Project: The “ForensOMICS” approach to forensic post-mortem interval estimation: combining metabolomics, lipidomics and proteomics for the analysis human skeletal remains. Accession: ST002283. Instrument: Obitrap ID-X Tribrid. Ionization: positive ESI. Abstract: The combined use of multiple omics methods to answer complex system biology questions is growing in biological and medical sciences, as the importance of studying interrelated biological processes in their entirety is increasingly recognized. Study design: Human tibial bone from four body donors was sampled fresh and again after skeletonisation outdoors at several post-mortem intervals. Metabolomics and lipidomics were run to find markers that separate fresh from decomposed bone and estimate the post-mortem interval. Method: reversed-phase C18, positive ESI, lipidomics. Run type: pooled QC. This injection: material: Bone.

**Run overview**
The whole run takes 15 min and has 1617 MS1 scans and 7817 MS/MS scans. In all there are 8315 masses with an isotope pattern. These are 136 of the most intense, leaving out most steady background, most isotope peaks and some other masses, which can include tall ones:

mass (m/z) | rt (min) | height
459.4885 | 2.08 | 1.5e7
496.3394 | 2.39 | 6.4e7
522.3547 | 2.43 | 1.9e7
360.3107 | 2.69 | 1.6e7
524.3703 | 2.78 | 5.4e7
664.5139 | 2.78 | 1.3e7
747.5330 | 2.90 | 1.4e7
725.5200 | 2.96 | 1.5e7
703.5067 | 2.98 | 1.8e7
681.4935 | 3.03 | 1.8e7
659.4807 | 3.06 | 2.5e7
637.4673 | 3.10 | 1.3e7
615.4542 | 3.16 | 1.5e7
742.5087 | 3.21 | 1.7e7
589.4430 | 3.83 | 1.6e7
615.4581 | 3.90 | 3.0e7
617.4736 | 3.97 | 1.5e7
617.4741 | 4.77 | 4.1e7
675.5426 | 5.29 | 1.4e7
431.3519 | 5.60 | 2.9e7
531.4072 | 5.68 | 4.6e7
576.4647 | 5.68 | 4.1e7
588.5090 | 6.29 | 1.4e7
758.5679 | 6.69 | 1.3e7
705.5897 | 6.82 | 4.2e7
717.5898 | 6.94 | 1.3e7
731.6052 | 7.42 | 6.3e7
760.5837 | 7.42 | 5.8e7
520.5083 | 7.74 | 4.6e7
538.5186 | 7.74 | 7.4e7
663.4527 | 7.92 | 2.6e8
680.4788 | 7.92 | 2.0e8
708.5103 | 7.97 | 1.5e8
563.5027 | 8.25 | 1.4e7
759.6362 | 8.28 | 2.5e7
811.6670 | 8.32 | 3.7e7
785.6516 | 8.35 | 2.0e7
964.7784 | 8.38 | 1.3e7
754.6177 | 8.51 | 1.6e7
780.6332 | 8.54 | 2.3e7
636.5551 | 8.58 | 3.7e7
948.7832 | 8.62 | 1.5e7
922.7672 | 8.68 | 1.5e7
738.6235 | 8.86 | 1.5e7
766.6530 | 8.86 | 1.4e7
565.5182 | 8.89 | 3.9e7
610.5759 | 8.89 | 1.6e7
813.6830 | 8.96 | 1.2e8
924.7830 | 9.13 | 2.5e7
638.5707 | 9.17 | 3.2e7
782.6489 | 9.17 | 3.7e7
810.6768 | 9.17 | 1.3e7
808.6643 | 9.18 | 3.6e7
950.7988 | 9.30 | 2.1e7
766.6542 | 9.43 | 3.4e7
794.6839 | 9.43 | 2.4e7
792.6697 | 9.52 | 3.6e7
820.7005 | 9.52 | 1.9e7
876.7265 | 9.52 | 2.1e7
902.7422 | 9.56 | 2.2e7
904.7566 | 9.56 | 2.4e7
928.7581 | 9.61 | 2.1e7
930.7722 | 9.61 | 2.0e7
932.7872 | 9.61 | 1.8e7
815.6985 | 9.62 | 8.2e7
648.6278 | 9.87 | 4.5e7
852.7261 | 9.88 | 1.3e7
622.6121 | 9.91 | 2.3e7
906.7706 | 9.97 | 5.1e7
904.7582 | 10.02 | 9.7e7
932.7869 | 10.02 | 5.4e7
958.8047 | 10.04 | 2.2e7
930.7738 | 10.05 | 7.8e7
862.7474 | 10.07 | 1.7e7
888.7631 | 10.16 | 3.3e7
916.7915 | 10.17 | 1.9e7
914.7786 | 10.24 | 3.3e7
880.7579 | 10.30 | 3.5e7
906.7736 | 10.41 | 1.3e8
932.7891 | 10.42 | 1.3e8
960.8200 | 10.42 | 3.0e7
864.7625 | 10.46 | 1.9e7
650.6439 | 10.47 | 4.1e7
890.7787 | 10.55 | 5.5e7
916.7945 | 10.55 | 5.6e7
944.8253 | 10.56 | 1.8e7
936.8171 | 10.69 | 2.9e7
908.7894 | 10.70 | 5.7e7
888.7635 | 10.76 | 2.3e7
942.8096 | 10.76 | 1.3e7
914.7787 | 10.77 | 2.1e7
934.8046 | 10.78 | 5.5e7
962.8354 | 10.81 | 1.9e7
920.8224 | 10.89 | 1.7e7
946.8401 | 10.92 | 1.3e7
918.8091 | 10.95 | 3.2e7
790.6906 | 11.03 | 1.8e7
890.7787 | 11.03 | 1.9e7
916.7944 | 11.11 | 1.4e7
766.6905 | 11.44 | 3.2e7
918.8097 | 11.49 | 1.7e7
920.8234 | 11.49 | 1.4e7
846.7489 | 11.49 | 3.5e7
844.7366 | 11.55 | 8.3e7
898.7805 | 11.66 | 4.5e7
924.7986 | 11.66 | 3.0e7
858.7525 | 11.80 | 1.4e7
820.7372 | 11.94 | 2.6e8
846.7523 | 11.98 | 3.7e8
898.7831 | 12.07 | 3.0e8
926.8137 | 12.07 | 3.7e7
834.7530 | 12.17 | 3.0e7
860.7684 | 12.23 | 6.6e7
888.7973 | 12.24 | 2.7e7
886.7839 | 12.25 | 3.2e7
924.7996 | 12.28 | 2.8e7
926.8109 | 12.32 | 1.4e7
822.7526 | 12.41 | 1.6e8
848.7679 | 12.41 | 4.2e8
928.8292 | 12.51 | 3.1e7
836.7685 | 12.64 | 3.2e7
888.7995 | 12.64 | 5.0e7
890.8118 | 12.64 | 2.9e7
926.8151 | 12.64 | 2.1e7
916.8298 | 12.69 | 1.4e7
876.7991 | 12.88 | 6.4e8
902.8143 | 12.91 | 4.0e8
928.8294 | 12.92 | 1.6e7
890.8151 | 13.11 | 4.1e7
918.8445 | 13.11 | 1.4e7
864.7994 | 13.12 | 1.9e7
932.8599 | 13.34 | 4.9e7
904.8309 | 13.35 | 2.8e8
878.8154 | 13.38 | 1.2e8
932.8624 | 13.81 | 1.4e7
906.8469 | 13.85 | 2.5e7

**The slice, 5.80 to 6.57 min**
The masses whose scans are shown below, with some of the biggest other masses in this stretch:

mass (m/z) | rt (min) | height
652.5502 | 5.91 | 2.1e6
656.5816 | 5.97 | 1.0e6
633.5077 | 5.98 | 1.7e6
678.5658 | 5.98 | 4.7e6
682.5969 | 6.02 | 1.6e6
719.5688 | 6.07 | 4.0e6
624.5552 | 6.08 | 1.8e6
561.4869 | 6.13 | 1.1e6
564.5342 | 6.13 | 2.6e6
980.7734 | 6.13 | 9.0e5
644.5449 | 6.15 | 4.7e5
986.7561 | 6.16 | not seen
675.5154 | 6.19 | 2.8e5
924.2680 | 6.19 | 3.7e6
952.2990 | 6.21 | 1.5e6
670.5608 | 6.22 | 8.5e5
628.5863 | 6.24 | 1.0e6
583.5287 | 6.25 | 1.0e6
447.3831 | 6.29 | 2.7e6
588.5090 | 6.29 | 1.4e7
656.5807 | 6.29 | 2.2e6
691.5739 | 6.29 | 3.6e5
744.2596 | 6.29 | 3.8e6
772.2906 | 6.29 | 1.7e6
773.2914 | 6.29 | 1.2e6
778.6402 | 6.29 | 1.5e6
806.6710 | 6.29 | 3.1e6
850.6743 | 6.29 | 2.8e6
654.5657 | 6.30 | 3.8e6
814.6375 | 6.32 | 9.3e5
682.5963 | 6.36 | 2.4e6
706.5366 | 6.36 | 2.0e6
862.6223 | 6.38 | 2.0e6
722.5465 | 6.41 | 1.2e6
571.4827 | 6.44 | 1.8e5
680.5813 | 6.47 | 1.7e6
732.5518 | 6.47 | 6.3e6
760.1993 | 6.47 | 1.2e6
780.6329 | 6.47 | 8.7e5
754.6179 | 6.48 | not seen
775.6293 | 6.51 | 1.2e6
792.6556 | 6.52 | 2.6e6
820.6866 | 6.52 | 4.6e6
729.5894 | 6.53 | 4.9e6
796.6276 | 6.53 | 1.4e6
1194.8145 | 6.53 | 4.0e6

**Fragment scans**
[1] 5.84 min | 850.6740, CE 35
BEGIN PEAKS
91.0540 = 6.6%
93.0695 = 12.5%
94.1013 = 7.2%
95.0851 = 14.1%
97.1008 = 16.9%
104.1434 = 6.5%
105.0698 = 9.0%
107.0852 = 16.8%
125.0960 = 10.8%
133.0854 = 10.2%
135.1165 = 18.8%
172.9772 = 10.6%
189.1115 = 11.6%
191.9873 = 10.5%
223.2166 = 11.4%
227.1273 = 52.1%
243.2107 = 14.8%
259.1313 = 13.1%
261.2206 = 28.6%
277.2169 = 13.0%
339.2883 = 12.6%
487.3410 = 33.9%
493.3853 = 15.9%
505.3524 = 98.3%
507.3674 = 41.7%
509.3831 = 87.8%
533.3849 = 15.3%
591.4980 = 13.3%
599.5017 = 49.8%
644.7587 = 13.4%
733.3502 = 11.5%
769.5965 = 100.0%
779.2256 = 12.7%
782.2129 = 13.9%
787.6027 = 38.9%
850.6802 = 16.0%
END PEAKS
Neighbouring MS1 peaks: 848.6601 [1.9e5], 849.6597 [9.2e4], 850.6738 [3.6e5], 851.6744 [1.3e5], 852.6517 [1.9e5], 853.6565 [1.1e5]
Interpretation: Best ion formula, uncertain: C50H92NO9+. (p = 0.69).
Fragment ions: 91.0540 C7H7+ | 93.0695 C7H9+ | 95.0851 C7H11+ | 97.1008 C7H13+ | 105.0698 C8H9+ | 107.0852 C8H11+ | 125.0960 C8H13O+ | 135.1165 C10H15+ | 189.1115 C9H17O4+ | 227.1273 C12H19O4+ | 243.2107 C18H27+ | 259.1313 C16H19O3+ | 261.2206 C18H29O+ | 339.2883 C21H39O3+ | 493.3853 C30H53O5+ | 505.3524 C30H49O6+ | 507.3674 C30H51O6+ | 509.3831 C30H53O6+ | 591.4980 C37H67O5+ | 599.5017 C39H67O4+ | 769.5965 C48H81O7+ | 787.6027 C48H83O8+ | 850.6802 C50H92NO9+ precursor

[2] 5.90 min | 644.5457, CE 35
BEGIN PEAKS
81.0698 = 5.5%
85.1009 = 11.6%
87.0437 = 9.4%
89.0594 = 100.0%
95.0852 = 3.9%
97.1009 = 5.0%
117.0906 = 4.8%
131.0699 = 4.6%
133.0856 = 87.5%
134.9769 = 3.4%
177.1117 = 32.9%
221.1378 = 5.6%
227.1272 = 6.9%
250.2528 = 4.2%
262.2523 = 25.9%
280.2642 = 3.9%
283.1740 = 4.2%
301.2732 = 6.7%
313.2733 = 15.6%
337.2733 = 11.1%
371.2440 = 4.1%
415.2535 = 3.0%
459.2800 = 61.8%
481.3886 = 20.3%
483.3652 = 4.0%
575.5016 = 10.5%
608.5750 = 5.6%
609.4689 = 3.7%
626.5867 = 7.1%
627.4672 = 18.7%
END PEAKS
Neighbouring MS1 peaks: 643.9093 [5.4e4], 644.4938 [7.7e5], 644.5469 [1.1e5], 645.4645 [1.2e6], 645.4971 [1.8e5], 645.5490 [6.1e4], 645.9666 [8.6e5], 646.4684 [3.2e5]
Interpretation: Best ion formula, uncertain: C37H74NO7+. (p = 0.69) The spectrum may be mixed.
Fragment ions: 81.0698 C6H9+ | 85.1009 C6H13+ | 87.0437 C4H7O2+ | 97.1009 C7H13+ | 117.0906 C6H13O2+ | 131.0699 C6H11O3+ | 227.1272 C12H19O4+ | 250.2528 C17H32N+ | 262.2523 C18H32N+ | 283.1740 C12H27O7+ | 301.2732 C18H37O3+ | 313.2733 C19H37O3+ | 337.2733 C21H37O3+

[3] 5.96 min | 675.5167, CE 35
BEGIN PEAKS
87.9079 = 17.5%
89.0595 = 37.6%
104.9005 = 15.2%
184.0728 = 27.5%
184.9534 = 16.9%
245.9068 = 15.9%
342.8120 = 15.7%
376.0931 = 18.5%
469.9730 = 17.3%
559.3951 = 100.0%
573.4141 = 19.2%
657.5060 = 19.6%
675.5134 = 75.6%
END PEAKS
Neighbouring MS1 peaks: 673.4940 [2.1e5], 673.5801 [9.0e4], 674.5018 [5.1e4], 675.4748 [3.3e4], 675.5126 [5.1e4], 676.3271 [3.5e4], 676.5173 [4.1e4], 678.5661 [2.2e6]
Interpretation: Best ion formula, uncertain: C39H72NaO7+.
Fragment ions: 559.3951 C32H56NaO6+ | 657.5060 C39H70NaO6+ loss of H2O | 675.5134 C39H72NaO7+ precursor

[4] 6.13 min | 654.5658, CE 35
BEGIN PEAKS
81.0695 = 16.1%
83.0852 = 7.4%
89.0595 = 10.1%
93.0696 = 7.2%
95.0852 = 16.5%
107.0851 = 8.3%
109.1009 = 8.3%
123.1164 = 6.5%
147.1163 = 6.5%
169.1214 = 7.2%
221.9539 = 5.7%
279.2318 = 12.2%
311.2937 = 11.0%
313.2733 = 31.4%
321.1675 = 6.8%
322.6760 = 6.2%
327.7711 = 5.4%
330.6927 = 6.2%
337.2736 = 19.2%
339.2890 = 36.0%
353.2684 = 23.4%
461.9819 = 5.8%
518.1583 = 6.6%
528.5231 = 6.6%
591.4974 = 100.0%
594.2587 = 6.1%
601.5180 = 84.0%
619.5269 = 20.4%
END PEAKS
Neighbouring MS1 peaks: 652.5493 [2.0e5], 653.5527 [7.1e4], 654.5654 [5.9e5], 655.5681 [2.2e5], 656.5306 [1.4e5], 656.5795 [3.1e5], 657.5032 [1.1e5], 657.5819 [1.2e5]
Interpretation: Likely formula C39H72O6 ([M+NH4]+, ion C39H76NO6+). (p = 0.97).
Fragment ions: 81.0695 C6H9+ | 83.0852 C6H11+ | 93.0696 C7H9+ | 95.0852 C7H11+ | 107.0851 C8H11+ | 109.1009 C8H13+ | 123.1164 C9H15+ | 147.1163 C11H15+ | 169.1214 C10H17O2+ | 279.2318 C18H31O2+ | 311.2937 C20H39O2+ | 313.2733 C19H37O3+ | 337.2736 C21H37O3+ | 339.2890 C21H39O3+ | 353.2684 C21H37O4+ | 591.4974 C37H67O5+ | 601.5180 C39H69O4+ loss of 2 H2O + NH3 | 619.5269 C39H71O5+ loss of H2O + NH3

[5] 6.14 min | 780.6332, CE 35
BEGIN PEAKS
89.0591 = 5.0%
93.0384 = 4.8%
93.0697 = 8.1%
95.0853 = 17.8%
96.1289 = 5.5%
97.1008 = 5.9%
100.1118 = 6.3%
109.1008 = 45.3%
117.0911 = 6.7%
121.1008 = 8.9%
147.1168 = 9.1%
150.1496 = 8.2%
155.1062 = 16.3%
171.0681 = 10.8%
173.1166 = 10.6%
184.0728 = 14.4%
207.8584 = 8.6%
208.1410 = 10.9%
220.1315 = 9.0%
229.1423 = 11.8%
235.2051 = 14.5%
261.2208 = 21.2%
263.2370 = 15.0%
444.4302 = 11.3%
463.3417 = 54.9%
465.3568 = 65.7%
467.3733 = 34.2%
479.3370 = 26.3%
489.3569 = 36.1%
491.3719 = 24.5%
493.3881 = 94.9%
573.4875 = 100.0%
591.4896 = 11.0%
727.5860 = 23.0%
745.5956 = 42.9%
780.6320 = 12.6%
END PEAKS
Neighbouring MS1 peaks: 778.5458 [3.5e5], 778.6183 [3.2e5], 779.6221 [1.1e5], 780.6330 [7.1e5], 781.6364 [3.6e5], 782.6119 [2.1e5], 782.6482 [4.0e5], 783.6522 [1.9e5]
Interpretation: Best ion formula, uncertain: C46H86NO8+.
Fragment ions: 93.0697 C7H9+ | 95.0853 C7H11+ | 97.1008 C7H13+ | 109.1008 C8H13+ | 117.0911 C6H13O2+ | 121.1008 C9H13+ | 147.1168 C11H15+ | 155.1062 C9H15O2+ | 171.0681 C11H9NO+• | 173.1166 C9H17O3+ | 220.1315 C13H18NO2+ | 229.1423 C12H21O4+ | 235.2051 C16H27O+ | 261.2208 C18H29O+ | 263.2370 C18H31O+ | 444.4302 C31H56O+• | 463.3417 C28H47O5+ | 465.3568 C28H49O5+ | 467.3733 C28H51O5+ | 479.3370 C28H47O6+ | 491.3719 C30H51O5+ | 493.3881 C30H53O5+ | 573.4875 C37H65O4+ | 727.5860 C46H79O6+ loss of 2 H2O + NH3 | 745.5956 C46H81O7+ loss of H2O + NH3 | 780.6320 C46H86NO8+ precursor

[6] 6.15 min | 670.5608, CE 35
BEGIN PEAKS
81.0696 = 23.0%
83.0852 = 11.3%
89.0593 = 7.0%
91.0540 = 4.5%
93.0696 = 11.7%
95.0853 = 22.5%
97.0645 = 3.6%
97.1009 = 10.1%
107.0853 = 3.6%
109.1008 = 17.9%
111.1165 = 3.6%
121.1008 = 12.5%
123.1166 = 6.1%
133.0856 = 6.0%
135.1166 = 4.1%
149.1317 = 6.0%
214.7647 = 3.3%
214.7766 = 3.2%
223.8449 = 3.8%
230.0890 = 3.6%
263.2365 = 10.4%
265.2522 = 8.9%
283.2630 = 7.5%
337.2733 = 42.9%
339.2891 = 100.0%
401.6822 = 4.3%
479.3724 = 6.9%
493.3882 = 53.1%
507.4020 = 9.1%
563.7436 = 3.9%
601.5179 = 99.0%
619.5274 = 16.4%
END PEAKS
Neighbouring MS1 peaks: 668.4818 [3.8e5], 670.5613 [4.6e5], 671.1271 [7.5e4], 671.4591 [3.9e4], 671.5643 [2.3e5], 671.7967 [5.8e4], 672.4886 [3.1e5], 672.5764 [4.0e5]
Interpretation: Best ion formula, uncertain: C39H76NO7+.
Fragment ions: 81.0696 C6H9+ | 83.0852 C6H11+ | 91.0540 C7H7+ | 93.0696 C7H9+ | 95.0853 C7H11+ | 97.1009 C7H13+ | 109.1008 C8H13+ | 121.1008 C9H13+ | 123.1166 C9H15+ | 135.1166 C10H15+ | 149.1317 C11H17+ | 263.2365 C18H31O+ | 265.2522 C18H33O+ | 283.2630 C18H35O2+ | 337.2733 C21H37O3+ | 339.2891 C21H39O3+

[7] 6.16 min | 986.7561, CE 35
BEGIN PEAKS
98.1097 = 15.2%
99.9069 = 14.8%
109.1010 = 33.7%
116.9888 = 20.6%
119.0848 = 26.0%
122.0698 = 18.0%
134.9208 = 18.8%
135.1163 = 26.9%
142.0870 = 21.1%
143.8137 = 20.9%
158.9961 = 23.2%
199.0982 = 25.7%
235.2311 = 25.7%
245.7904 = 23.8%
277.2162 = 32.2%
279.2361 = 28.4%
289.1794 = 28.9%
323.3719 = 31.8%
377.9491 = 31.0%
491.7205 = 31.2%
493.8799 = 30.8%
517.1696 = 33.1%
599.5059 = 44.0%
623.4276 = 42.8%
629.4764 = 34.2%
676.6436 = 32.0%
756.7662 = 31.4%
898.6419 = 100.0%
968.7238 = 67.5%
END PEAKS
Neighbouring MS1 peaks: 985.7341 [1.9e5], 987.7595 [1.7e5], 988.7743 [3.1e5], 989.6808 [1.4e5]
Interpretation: Best ion formula, uncertain: C59H105NO8P+.

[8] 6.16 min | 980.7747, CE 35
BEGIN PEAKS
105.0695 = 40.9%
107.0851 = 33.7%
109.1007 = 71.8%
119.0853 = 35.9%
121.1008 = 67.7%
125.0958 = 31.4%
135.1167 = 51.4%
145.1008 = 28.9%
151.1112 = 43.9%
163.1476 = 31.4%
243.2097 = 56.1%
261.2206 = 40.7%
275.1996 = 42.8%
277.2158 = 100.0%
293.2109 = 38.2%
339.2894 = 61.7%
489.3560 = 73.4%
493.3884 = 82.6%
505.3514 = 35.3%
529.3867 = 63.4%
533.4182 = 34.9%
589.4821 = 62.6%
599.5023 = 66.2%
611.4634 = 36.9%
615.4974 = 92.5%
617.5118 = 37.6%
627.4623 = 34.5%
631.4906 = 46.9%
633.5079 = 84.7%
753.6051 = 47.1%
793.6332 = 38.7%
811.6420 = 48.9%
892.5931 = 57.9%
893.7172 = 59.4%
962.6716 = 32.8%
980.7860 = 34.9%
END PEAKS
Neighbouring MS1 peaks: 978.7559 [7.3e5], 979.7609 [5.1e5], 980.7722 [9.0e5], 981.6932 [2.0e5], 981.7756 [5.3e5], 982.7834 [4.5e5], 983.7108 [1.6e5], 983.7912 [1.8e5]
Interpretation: Fragments with one fitting formula: 163.1476 C12H19+, 151.1112 C10H15O+, 145.1008 C11H13+, 135.1167 C10H15+, 125.0958 C8H13O+, 121.1008 C9H13+, 119.0853 C9H11+, 109.1007 C8H13+, 107.0851 C8H11+, 105.0695 C8H9+.

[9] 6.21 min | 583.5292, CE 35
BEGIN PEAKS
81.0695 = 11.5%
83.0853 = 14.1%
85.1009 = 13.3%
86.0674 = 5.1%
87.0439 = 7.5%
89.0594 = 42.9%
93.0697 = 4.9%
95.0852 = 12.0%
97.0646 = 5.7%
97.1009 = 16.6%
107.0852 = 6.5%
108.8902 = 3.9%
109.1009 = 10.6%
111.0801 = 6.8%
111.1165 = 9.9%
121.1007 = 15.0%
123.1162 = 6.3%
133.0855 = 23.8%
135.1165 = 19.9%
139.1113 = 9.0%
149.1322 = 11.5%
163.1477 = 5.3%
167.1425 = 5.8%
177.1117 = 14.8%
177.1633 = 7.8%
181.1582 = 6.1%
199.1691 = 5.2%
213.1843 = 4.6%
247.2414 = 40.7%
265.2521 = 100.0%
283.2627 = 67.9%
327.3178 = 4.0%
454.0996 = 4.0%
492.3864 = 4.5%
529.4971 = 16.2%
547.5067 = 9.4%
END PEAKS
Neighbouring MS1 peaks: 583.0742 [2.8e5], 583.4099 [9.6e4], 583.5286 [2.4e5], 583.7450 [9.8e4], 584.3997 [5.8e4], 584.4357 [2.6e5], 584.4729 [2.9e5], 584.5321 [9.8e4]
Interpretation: Likely formula C36H70O5 ([M+H]+, ion C36H71O5+). (p = 0.97).
Fragment ions: 81.0695 C6H9+ | 83.0853 C6H11+ | 85.1009 C6H13+ | 87.0439 C4H7O2+ | 93.0697 C7H9+ | 95.0852 C7H11+ | 97.0646 C6H9O+ | 97.1009 C7H13+ | 107.0852 C8H11+ | 109.1009 C8H13+ | 111.0801 C7H11O+ | 111.1165 C8H15+ | 121.1007 C9H13+ | 123.1162 C9H15+ | 135.1165 C10H15+ | 139.1113 C9H15O+ | 149.1322 C11H17+ | 163.1477 C12H19+ | 167.1425 C11H19O+ | 177.1633 C13H21+ | 181.1582 C12H21O+ | 199.1691 C12H23O2+ | 213.1843 C13H25O2+ | 247.2414 C18H31+ | 265.2521 C18H33O+ | 283.2627 C18H35O2+ | 529.4971 C36H65O2+ loss of 3 H2O | 547.5067 C36H67O3+ loss of 2 H2O

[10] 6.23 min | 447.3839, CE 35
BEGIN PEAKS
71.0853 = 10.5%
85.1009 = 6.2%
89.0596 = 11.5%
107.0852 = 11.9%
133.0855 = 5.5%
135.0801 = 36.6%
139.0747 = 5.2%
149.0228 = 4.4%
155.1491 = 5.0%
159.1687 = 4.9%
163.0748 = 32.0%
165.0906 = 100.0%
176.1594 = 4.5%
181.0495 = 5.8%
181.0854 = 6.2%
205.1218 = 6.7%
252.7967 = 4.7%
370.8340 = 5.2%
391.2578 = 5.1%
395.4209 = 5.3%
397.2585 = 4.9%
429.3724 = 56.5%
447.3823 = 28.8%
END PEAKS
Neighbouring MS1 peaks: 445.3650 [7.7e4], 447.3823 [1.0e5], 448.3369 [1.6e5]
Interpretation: Likely formula C29H50O3 ([M+H]+, ion C29H51O3+). (p = 0.96). Class: Prenol lipids.
Chance of each structure for C29H50O3 [M+H]+: Tocopherylquinone, CC1=C(C)C(=O)C(CCC(C)(O)CCCC(C)CCCC(C)CCCC(C)C)=C(C)C1=O 0.38 | Cc1c(O)c(C)c2c(c1CO)OC(C)(CCCC(C)CCCC(C)CCCC(C)C)CC2 0.17 | CC1=C(C)C2=C(CCC(C)(CCCC(C)CCCC(C)CCCC(C)C)O2)C(C)(O)C1=O 0.06 | CC1=C(C)C2(O)OC(C)(CCCC(C)CCCC(C)CCCC(C)C)CCC2=C(C)C1=O 0.05 | CCCCCCCCCCCCCCCCC1(C)CCC2=C(C)C(=O)C(C)=C(C)C2(O)O1 0.05 | none of these 0.29
Fragment ions: 71.0853 C5H11+ | 85.1009 C6H13+ | 107.0852 C8H11+ | 135.0801 C9H11O+ | 139.0747 C8H11O2+ | 163.0748 C10H11O2+ | 165.0906 C10H13O2+ | 181.0854 C10H13O3+ | 205.1218 C13H17O2+ | 429.3724 C29H49O2+ loss of H2O | 447.3823 C29H51O3+ precursor

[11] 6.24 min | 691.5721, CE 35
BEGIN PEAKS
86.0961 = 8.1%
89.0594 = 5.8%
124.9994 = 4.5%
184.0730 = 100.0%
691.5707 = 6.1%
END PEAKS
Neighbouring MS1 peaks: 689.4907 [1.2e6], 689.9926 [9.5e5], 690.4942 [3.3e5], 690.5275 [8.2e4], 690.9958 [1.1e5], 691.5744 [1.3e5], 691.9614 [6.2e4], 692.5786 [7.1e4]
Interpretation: Likely formula C38H79N2O6P ([M+H]+, ion C38H80N2O6P+). (p = 0.92).
Fragment ions: 86.0961 C5H12N+ | 124.9994 C2H6O4P+ | 184.0730 C5H15NO4P+ | 691.5707 C38H80N2O6P+ precursor

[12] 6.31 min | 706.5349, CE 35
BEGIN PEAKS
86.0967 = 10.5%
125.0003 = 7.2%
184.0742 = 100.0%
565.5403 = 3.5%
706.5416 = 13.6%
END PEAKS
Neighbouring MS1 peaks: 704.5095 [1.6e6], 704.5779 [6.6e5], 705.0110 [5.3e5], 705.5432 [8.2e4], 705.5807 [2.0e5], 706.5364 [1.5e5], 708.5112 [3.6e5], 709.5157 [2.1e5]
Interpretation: Level 3: PC 30:0 | C38H76NO8P | [M+H]+.
Fragment ions: 86.0967 C5H12N+ | 125.0003 C2H6O4P+ | 706.5416 C38H77NO8P+ precursor

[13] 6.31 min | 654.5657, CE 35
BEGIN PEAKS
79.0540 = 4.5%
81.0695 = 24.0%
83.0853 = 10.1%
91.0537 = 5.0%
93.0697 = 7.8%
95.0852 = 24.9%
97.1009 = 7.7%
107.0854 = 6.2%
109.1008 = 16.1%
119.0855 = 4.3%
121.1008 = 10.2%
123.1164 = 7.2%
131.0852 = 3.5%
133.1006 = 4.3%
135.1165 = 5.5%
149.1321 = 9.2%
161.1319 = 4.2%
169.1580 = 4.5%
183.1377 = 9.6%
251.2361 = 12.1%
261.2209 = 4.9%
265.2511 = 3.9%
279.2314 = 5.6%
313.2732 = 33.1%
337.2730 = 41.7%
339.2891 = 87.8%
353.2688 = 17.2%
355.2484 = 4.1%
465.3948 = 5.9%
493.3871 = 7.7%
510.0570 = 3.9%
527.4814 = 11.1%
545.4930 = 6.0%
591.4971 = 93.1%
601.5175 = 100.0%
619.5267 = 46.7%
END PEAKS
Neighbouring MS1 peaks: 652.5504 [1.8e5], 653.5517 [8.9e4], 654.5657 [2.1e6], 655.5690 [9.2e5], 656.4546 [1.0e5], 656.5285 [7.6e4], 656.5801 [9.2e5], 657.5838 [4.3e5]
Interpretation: Ion formula C39H76NO6+; adduct and structure open. (p = 0.98).
Fragment ions: 79.0540 C6H7+ | 81.0695 C6H9+ | 83.0853 C6H11+ | 91.0537 C7H7+ | 93.0697 C7H9+ | 95.0852 C7H11+ | 97.1009 C7H13+ | 107.0854 C8H11+ | 109.1008 C8H13+ | 119.0855 C9H11+ | 121.1008 C9H13+ | 123.1164 C9H15+ | 133.1006 C10H13+ | 135.1165 C10H15+ | 149.1321 C11H17+ | 161.1319 C12H17+ | 169.1580 C11H21O+ | 183.1377 C11H19O2+ | 251.2361 C17H31O+ | 261.2209 C18H29O+ | 279.2314 C18H31O2+ | 313.2732 C19H37O3+ | 337.2730 C21H37O3+ | 339.2891 C21H39O3+ | 353.2688 C21H37O4+ | 527.4814 C36H63O2+ | 545.4930 C36H65O3+ | 591.4971 C37H67O5+ | 601.5175 C39H69O4+ loss of 2 H2O + NH3 | 619.5267 C39H71O5+ loss of H2O + NH3

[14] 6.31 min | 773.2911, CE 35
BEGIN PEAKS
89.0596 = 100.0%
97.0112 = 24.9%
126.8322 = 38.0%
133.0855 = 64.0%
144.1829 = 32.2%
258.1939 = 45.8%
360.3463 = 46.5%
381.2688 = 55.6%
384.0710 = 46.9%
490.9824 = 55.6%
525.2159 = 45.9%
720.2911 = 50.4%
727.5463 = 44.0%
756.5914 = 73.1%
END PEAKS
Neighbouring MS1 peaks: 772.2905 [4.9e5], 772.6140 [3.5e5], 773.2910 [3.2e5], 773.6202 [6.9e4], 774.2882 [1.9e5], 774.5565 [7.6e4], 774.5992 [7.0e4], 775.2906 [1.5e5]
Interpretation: Fragments with one fitting formula: 133.0855 C6H13O3+, 89.0596 C4H9O2+.

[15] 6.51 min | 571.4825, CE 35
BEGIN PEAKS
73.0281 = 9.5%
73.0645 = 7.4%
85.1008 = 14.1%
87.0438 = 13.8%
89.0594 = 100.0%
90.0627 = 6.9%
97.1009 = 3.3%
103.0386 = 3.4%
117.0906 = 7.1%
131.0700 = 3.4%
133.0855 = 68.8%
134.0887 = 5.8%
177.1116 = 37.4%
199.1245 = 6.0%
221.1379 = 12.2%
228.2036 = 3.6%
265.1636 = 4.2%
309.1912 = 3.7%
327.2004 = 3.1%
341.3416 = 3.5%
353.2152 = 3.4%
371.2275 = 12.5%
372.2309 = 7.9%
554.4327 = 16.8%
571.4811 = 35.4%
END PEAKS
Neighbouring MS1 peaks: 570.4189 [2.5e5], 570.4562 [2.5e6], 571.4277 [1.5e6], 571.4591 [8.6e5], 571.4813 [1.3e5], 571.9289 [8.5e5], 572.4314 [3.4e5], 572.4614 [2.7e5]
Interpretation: Fragments with one fitting formula: 133.0855 C6H13O3+, 117.0906 C6H13O2+, 89.0594 C4H9O2+, 87.0438 C4H7O2+, 85.1008 C6H13+, 73.0645 C4H9O+, 73.0281 C3H5O2+. The spectrum may be mixed.

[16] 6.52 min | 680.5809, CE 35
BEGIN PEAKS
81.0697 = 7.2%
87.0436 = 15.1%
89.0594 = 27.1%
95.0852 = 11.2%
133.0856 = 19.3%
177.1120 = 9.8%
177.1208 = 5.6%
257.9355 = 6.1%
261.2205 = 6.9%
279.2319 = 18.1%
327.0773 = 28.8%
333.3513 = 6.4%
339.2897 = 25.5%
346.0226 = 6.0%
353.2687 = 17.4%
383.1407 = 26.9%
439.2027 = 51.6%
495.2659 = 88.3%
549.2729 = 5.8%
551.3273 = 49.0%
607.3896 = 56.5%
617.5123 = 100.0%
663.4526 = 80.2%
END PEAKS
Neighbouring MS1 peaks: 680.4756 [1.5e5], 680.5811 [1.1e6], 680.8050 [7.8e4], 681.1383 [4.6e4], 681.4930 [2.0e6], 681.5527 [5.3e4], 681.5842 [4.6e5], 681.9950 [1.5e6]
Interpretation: Best ion formula, uncertain: C41H78NO6+. Much of the strong signal is not assigned to this ion.

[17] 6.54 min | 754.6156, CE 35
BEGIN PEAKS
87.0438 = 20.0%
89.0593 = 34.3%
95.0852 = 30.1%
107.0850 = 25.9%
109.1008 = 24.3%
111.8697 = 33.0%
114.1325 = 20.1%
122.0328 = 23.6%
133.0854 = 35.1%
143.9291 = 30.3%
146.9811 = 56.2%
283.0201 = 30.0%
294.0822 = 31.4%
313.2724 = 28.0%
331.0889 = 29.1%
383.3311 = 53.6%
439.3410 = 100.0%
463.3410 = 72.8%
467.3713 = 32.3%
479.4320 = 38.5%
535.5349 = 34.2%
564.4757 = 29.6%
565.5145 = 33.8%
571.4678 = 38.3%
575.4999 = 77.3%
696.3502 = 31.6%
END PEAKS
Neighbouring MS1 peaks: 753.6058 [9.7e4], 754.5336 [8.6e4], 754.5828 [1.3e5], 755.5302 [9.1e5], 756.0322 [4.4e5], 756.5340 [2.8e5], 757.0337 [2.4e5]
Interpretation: Best ion formula, uncertain: C44H84NO8+. This scan alone may not settle the call. (p = 0.70).
Fragment ions: 87.0438 C4H7O2+ | 95.0852 C7H11+ | 107.0850 C8H11+ | 109.1008 C8H13+ | 313.2724 C19H37O3+ | 383.3311 C27H43O+ | 439.3410 C26H47O5+ | 467.3713 C28H51O5+ | 575.4999 C37H67O4+

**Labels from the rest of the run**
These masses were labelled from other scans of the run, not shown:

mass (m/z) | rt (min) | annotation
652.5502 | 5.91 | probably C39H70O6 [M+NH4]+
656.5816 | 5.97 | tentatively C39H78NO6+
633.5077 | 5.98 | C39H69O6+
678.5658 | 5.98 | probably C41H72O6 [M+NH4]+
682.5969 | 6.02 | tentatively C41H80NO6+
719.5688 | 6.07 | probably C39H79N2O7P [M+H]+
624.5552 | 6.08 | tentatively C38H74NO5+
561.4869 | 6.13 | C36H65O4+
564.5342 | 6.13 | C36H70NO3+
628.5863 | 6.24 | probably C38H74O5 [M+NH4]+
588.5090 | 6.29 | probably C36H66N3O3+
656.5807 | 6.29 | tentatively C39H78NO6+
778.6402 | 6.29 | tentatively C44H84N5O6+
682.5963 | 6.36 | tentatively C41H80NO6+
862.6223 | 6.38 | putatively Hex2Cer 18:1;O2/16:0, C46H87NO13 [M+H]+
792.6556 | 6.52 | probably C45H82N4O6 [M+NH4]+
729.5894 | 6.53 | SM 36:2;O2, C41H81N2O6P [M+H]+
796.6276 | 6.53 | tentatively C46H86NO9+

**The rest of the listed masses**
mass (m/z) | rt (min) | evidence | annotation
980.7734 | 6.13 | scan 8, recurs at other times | unknown (perhaps background, or a peak's tail)
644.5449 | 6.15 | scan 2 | tentatively C37H74NO7+ (the spectrum may be mixed)
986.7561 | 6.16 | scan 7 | tentatively C59H105NO8P+ (not in the survey scan, so doubtful)
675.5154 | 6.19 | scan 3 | tentatively C39H72NaO7+
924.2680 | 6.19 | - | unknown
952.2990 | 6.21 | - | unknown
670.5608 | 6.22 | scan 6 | tentatively C39H76NO7+
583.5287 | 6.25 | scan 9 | probably C36H70O5 [M+H]+
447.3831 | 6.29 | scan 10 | probably C29H50O3 [M+H]+
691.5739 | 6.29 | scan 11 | probably C38H79N2O6P [M+H]+
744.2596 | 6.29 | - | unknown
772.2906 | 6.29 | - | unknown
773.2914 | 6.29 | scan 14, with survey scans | probably an isotope peak of 772.2906
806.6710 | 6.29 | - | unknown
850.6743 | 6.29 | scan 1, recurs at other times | tentatively C50H92NO9+ (perhaps background, or a peak's tail)
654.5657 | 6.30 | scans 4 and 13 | probably C39H72O6 [M+NH4]+
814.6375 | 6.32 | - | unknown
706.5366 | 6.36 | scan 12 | PC 30:0, C38H76NO8P [M+H]+
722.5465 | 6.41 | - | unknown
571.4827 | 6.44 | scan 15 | unknown
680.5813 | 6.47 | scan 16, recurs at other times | tentatively C41H78NO6+ (the spectrum may be mixed) (perhaps background, or a peak's tail)
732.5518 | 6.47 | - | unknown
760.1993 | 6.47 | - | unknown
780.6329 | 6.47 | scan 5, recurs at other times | tentatively C46H86NO8+ (perhaps background, or a peak's tail)
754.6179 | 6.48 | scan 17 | tentatively C44H84NO8+ (not in the survey scan, so doubtful)
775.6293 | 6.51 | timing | probably [M+H]+ of the molecule that gives 792.6556 (C45H82N4O6)
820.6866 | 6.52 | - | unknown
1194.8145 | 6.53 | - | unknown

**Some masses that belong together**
- At 6.52 min, 2 masses probably come from one molecule, C45H82N4O6: 792.6556 [M+NH4]+ and 775.6293 [M+H]+.